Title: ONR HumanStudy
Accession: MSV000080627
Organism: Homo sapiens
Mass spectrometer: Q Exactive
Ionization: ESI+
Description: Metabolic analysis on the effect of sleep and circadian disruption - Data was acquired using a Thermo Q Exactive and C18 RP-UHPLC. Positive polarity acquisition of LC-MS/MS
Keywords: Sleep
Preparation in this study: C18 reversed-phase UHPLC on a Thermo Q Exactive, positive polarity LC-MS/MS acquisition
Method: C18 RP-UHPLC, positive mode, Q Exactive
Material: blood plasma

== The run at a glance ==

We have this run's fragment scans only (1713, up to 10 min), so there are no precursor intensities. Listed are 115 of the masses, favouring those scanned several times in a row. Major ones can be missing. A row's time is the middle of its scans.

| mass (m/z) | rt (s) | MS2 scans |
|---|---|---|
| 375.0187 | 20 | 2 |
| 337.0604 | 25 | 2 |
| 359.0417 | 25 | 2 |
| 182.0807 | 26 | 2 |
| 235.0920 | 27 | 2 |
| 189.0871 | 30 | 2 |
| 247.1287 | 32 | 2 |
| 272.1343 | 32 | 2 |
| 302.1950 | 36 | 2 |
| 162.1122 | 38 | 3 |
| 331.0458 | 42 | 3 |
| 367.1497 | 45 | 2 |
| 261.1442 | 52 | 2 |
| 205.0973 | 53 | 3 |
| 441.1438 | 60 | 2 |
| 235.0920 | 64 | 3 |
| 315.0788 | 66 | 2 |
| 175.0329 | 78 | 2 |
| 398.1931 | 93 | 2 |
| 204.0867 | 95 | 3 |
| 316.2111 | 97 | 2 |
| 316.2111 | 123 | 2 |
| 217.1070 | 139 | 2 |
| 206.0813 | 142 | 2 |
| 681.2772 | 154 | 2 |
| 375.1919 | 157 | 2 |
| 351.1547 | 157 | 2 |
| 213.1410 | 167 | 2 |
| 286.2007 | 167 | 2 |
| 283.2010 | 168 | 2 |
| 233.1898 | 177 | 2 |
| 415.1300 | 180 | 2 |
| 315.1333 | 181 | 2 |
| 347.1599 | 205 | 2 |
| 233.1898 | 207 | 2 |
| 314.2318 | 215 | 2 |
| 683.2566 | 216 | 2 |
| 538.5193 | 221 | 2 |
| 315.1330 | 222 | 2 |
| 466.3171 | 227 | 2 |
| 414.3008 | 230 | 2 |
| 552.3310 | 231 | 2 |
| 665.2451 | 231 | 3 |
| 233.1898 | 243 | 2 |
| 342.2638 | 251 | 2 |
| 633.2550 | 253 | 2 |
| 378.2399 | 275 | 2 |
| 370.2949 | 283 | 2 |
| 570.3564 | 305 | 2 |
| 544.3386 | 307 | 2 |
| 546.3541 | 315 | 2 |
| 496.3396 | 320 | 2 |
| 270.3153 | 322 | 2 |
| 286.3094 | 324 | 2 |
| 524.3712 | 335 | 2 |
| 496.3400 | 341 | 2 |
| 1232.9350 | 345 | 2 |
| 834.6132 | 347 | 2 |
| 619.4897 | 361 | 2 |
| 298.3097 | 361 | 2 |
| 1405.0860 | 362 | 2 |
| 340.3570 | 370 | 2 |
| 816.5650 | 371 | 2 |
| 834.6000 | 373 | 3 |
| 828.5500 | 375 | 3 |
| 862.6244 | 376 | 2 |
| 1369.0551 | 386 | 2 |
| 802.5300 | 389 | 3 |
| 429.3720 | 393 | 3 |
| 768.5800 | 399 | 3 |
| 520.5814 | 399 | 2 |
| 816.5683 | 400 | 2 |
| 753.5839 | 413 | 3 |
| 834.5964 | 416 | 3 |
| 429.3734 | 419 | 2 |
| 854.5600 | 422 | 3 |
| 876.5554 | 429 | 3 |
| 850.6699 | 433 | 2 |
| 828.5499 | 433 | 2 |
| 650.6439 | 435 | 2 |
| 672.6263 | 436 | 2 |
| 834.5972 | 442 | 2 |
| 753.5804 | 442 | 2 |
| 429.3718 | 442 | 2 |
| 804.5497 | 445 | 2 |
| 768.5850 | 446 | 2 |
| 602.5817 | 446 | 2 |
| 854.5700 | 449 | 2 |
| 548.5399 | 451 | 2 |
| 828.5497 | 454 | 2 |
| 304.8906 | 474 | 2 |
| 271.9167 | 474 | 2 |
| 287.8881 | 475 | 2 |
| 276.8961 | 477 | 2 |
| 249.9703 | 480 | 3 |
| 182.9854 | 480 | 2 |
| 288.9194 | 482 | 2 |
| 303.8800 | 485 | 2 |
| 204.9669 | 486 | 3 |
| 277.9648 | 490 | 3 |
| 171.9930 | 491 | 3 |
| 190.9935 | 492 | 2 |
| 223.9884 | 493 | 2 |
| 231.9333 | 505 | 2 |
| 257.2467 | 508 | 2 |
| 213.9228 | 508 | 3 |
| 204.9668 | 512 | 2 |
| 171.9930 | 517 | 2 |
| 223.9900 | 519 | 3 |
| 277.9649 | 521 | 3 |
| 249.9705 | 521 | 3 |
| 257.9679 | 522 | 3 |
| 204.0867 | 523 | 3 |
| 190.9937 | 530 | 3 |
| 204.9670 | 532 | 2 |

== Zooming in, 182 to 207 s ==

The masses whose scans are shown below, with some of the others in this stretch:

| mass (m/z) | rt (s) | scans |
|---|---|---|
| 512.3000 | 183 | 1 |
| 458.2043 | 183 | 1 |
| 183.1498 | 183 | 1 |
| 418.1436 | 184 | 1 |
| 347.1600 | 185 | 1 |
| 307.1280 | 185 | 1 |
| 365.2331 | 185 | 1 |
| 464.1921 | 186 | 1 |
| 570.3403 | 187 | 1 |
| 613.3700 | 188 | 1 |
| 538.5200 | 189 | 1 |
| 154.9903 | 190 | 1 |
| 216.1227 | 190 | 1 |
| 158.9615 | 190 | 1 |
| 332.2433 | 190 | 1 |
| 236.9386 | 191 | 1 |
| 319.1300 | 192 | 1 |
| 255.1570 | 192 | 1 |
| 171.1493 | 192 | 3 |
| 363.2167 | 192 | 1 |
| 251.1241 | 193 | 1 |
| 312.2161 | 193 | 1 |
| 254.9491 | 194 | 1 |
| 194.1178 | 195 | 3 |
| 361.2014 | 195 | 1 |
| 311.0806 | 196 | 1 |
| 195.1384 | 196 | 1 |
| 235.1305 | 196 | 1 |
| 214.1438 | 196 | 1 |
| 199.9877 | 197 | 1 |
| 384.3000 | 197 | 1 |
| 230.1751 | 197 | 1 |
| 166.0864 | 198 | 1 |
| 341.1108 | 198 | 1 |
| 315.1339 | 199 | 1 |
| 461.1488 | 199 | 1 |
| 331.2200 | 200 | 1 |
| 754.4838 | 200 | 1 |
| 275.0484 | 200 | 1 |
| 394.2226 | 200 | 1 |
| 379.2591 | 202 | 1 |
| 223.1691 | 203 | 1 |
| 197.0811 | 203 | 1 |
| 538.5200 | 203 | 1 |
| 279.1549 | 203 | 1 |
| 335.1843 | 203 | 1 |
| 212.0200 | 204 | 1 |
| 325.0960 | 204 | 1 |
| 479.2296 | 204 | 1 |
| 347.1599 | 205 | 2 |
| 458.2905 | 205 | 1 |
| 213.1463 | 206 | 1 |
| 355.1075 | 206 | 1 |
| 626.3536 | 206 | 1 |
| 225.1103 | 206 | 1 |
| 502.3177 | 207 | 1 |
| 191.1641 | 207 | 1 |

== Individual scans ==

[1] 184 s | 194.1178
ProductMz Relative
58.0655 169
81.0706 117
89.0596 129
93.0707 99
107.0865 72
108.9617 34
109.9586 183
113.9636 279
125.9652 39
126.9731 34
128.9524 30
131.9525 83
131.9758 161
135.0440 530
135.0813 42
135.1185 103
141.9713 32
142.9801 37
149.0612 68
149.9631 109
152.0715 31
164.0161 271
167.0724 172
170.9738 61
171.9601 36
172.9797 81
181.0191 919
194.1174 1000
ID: Mass differences fit C3H9N to 135.0440. Fragments: 135.0440 C8H7O2+, 81.0706 C6H9+, 58.0655 C3H8N+. Tentative composition C11H16NO2+. Some main peaks are unassigned, so the spectrum may be mixed.

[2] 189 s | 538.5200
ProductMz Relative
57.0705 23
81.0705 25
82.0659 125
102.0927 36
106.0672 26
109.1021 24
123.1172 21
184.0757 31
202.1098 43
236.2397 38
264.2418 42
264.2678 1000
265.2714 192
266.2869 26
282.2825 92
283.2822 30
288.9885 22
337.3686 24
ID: Assigned product ions: 264.2678 C18H34N+, 82.0659 C5H8N+. Probably Cer 34:1;O2, C34H67NO3, as [M+H]+. Estimated probability 0.71.

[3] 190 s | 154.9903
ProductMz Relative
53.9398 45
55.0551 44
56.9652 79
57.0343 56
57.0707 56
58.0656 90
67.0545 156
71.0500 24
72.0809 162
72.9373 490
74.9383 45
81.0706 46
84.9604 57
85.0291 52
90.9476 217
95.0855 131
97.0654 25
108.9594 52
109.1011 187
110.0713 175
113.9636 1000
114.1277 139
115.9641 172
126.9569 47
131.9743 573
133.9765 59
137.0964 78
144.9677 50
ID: Likely iron adduct ion: FeC4H7N2O+. Estimated probability 0.96.

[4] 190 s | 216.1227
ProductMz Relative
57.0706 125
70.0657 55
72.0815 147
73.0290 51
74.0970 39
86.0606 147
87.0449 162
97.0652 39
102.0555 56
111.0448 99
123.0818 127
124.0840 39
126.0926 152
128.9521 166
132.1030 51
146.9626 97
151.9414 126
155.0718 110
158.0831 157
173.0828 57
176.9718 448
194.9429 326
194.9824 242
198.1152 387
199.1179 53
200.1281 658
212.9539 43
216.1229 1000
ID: Assigned ions: 87.0449 C4H7O2+, 86.0606 C4H8NO+, 72.0815 C4H10N+. Tentative composition C10H18NO4+.

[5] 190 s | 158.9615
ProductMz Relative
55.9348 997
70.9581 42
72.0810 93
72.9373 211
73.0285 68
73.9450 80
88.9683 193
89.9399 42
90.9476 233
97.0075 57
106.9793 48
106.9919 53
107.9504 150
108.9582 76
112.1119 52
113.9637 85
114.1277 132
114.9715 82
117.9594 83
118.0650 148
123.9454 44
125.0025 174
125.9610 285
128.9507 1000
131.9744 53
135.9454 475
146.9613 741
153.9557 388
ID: Likely salt cluster ion. Estimated probability 0.80.

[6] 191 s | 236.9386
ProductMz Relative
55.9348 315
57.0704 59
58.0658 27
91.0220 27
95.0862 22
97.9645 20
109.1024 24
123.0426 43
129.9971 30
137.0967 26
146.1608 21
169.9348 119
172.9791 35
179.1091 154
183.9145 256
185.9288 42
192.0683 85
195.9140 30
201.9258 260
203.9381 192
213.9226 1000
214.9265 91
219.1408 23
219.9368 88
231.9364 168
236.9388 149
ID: Likely inorganic or metal-containing ion. Estimated probability 0.80.

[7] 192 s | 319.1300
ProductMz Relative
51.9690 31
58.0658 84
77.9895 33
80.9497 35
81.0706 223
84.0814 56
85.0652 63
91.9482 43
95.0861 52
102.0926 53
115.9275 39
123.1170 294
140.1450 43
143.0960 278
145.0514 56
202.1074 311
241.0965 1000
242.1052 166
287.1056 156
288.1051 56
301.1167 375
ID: Fragments with one fitting formula: 123.1170 C9H15+, 85.0652 C5H9O+, 84.0814 C5H10N+, 81.0706 C6H9+, 58.0658 C3H8N+. Ranked ion formulas (unconfirmed): C16H19N2O5+, score 0.29.

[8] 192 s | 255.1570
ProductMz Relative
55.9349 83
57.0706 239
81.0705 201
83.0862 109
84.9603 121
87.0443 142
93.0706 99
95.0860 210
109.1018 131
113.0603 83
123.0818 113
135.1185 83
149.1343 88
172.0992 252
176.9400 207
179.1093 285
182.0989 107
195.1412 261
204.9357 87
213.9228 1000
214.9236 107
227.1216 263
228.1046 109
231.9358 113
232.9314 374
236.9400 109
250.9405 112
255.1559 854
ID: Fragments with one fitting formula: 87.0443 C4H7O2+, 83.0862 C6H11+, 57.0706 C4H9+.

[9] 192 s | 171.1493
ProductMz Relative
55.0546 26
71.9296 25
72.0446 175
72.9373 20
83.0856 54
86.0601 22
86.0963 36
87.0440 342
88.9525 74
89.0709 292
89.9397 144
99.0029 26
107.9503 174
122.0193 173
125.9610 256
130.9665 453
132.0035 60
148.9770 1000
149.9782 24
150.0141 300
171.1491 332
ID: Assigned product ions: 89.0709 C3H9N2O+, 72.0446 C3H6NO+. Tentative composition C9H19N2O+. Some main peaks are unassigned, so the spectrum may be mixed.

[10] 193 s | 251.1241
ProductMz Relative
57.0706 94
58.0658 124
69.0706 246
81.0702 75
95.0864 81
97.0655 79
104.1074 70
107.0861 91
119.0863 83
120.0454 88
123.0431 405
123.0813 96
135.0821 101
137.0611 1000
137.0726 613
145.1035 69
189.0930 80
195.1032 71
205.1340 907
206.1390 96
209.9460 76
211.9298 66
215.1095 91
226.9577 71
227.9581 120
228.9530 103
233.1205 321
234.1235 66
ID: Fragments with one fitting formula: 123.0813 C8H11O+, 107.0861 C8H11+, 95.0864 C7H11+, 58.0658 C3H8N+, 57.0706 C4H9+.

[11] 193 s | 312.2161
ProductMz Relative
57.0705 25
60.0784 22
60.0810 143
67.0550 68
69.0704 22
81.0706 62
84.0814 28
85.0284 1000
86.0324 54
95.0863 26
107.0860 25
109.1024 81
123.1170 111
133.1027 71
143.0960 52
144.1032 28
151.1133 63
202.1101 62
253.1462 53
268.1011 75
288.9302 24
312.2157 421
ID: Peaks explained: 85.0284 C4H5O2+, 60.0810 C3H10N+. Probably CAR 10:2, C17H29NO4, as [M+H]+. Estimated probability 0.72.

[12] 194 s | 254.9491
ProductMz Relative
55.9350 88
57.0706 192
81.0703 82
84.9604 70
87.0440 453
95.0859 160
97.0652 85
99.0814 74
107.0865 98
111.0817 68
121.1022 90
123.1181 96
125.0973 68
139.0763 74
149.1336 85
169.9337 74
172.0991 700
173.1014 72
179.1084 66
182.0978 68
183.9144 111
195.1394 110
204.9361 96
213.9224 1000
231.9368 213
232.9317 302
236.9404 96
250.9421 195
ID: Likely inorganic or metal-containing ion. This scan alone may not settle the call. Estimated probability 0.78.

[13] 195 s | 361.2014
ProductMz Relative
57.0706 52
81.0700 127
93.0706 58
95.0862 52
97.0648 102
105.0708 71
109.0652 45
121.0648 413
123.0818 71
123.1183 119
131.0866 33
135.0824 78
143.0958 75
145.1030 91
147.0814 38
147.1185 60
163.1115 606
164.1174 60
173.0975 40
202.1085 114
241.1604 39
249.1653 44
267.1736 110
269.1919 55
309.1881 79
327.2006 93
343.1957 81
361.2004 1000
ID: Fragment formulas: 163.1115 C11H15O+, 121.0648 C8H9O+. [M+H]+ of C21H28O5; best candidate, uncertain: Cortisone, CC12CCC(=O)C=C1CCC1C2C(=O)CC2(C)C1CCC2(O)C(=O)CO. Estimated probability 0.55.
Possible structures for C21H28O5 [M+H]+ (probability):
- Cortisone, CC12CCC(=O)C=C1CCC1C2C(=O)CC2(C)C1CCC2(O)C(=O)CO, p=55%
- aldosterone hemiacetal, CC12CCC(=O)C=C1CCC1C2C2CC3(C(O)O2)C(C(=O)CO)CCC13, p=7%
- Cinerin ii, CC=CCC1=C(C)C(OC(=O)C2C(C=C(C)C(=O)OC)C2(C)C)CC1=O, p=4%
- CC12CCC(=O)C=C1CCC1C2C(=O)CC2(CO)C(C(=O)CO)CCC12 (in silico), p=3%
- none of these, p=31%

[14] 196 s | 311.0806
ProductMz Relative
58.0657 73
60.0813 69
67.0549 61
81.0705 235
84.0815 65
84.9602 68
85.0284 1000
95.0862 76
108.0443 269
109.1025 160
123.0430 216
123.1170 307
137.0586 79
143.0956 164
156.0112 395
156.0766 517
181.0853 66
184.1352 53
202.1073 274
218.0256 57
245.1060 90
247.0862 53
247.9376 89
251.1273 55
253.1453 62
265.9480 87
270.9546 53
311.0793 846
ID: Fragments: 156.0766 C6H10N3O2+, 156.0112 C6H6NO2S+, 123.1170 C9H15+, 85.0284 C4H5O2+. [M+H]+ of C12H14N4O4S; best candidate, uncertain: Sulfadimethoxine, COc1cc(NS(=O)(=O)c2ccc(N)cc2)nc(OC)n1. Estimated probability 0.67. Class: Benzene and substituted derivatives.
Possible structures for C12H14N4O4S [M+H]+ (probability):
- Sulfadimethoxine, COc1cc(NS(=O)(=O)c2ccc(N)cc2)nc(OC)n1, p=67%
- sulphamoprine, COc1cc(OC)nc(NS(=O)(=O)c2ccc(N)cc2)n1, p=16%
- Sulfadoxine, COc1ncnc(NS(=O)(=O)c2ccc(N)cc2)c1OC, p=10%
- none of these, p=7%

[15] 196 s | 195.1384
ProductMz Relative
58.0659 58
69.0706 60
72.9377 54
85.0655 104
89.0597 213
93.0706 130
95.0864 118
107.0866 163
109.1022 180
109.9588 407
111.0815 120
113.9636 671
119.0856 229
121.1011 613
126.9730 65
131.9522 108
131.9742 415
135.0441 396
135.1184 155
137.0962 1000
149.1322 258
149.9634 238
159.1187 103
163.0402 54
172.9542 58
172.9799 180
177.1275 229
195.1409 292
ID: Mass differences fit H2O to 177.1275, CH2O2 to 149.1322, C2H4O2 to 135.1184. Ion C12H19O2+, likely [M+H]+ of C12H18O2; structure open.

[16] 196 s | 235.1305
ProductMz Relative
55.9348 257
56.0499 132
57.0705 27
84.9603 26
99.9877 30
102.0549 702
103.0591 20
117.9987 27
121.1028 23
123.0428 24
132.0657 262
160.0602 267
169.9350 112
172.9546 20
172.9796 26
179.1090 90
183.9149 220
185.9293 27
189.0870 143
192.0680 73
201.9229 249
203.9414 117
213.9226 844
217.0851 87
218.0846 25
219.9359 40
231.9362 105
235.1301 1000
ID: Tentative composition C12H20NaO3+. Another ion of the same compound would help confirm this. Some main peaks are unassigned, so the spectrum may be mixed.

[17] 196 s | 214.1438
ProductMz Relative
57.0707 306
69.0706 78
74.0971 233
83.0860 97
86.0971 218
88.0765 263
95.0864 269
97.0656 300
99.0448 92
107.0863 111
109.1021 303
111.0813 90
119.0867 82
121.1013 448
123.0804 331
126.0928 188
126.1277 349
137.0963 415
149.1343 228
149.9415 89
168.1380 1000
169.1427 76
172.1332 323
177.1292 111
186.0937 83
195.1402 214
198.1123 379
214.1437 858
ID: Fragments: 198.1123 C10H16NO3+, 168.1380 C10H18NO+, 137.0963 C9H13O+, 126.1277 C8H16N+, 123.0804 C8H11O+, 121.1013 C9H13+. Ion C11H20NO3+, likely [M+H]+ of C11H19NO3; structure open. Estimated probability 0.84. Class: Carboxylic acids and derivatives.

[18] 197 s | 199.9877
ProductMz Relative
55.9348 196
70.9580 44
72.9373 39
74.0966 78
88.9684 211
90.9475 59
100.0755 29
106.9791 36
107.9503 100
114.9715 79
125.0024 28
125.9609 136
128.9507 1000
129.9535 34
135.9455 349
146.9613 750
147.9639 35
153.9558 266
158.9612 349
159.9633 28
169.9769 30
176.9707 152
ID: Likely inorganic or metal-containing ion. Estimated probability 0.80.

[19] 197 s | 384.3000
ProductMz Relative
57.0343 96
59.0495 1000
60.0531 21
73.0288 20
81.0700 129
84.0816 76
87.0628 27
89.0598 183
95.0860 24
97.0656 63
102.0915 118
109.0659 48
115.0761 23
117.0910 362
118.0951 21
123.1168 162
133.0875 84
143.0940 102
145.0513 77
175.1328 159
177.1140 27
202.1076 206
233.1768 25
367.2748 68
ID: Fragments with one fitting formula: 123.1168 C9H15+, 102.0915 C5H12NO+, 89.0598 C4H9O2+, 81.0700 C6H9+, 59.0495 C3H7O+.

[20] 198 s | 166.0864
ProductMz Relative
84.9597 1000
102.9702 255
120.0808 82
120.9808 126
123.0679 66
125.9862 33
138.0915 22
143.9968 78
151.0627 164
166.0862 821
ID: Composition C9H12NO2+; not identified further. Some main peaks are unassigned, so the spectrum may be mixed.

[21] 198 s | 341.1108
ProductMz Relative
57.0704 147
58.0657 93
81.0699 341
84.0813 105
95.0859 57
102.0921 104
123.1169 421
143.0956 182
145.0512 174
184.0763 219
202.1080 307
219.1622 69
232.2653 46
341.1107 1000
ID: Fragments with one fitting formula: 123.1169 C9H15+, 102.0921 C5H12NO+, 84.0813 C5H10N+, 81.0699 C6H9+, 57.0704 C4H9+.

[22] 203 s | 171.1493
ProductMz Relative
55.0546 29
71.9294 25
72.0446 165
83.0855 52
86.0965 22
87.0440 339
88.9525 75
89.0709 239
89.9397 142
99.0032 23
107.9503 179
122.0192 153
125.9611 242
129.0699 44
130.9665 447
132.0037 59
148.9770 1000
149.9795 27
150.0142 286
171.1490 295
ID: Peaks explained: 89.0709 C3H9N2O+, 83.0855 C6H11+, 72.0446 C3H6NO+. Tentative composition C9H19N2O+. Some main peaks are unassigned, so the spectrum may be mixed.

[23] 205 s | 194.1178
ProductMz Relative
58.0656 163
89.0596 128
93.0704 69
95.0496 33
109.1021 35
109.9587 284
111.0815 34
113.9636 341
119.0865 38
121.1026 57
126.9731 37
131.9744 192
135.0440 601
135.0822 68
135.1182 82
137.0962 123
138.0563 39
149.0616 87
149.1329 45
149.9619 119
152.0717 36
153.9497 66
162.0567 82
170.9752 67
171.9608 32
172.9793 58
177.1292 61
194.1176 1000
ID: Mass differences fit C3H9N to 135.0440. Assigned ions: 137.0962 C9H13O+, 135.0440 C8H7O2+, 58.0656 C3H8N+. Composition C11H16NO2+; not identified further.

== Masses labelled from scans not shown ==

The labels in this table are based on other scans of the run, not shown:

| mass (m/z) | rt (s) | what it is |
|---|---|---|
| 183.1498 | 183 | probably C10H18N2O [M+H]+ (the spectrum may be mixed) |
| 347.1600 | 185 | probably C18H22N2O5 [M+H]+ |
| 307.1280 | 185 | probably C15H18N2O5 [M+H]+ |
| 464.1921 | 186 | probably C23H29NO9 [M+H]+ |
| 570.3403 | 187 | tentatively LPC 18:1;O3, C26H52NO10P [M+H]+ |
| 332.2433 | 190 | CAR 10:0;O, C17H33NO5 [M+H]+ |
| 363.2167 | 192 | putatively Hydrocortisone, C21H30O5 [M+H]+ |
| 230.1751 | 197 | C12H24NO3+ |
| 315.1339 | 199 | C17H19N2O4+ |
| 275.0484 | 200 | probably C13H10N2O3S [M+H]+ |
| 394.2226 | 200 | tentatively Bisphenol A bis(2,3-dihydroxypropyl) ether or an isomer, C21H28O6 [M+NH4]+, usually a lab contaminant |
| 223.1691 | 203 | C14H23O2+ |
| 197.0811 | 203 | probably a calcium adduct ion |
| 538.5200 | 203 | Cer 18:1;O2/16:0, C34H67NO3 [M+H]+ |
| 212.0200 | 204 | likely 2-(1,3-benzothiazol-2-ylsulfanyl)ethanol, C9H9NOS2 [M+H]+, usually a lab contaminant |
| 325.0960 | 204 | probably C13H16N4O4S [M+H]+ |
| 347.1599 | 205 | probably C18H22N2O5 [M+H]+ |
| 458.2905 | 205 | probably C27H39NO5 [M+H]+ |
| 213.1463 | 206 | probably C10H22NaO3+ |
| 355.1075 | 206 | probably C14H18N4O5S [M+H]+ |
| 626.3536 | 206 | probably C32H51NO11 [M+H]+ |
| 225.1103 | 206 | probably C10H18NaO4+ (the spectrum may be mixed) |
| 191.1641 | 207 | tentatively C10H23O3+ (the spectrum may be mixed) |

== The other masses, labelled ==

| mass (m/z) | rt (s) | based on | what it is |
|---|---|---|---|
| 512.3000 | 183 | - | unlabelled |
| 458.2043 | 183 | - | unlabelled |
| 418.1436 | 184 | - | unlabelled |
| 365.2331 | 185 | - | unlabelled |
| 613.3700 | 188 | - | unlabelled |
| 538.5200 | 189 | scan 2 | likely Cer 34:1;O2, C34H67NO3 [M+H]+ |
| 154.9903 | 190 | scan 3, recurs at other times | probably an iron adduct ion (perhaps background, or a peak's tail) |
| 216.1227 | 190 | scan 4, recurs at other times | tentatively C10H18NO4+ (perhaps background, or a peak's tail) |
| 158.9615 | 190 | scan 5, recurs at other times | probably a salt cluster ion (perhaps background, or a peak's tail) |
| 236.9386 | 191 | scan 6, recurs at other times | probably an inorganic or metal-containing ion (perhaps background, or a peak's tail) |
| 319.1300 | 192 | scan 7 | unlabelled |
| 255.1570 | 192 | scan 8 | unlabelled |
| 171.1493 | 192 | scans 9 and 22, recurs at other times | tentatively C9H19N2O+ (the spectrum may be mixed) (perhaps background, or a peak's tail) |
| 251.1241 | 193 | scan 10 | unlabelled |
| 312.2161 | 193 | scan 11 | likely CAR 10:2, C17H29NO4 [M+H]+ |
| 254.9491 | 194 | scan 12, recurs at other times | probably an inorganic or metal-containing ion (perhaps background, or a peak's tail) |
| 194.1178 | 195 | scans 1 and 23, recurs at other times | tentatively C11H16NO2+ (the spectrum may be mixed) (perhaps background, or a peak's tail) |
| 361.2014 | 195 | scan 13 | tentatively Cortisone, C21H28O5 [M+H]+ |
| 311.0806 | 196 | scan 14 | tentatively Sulfadimethoxine, C12H14N4O4S [M+H]+, often an added standard |
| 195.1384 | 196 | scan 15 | probably C12H18O2 [M+H]+ |
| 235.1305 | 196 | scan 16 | tentatively C12H20NaO3+ (the spectrum may be mixed) |
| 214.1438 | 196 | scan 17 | probably C11H19NO3 [M+H]+ |
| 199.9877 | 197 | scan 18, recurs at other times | probably an inorganic or metal-containing ion (perhaps background, or a peak's tail) |
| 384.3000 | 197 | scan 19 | unlabelled |
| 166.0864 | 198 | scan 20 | probably C9H12NO2+ (the spectrum may be mixed) |
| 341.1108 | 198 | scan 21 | unlabelled |
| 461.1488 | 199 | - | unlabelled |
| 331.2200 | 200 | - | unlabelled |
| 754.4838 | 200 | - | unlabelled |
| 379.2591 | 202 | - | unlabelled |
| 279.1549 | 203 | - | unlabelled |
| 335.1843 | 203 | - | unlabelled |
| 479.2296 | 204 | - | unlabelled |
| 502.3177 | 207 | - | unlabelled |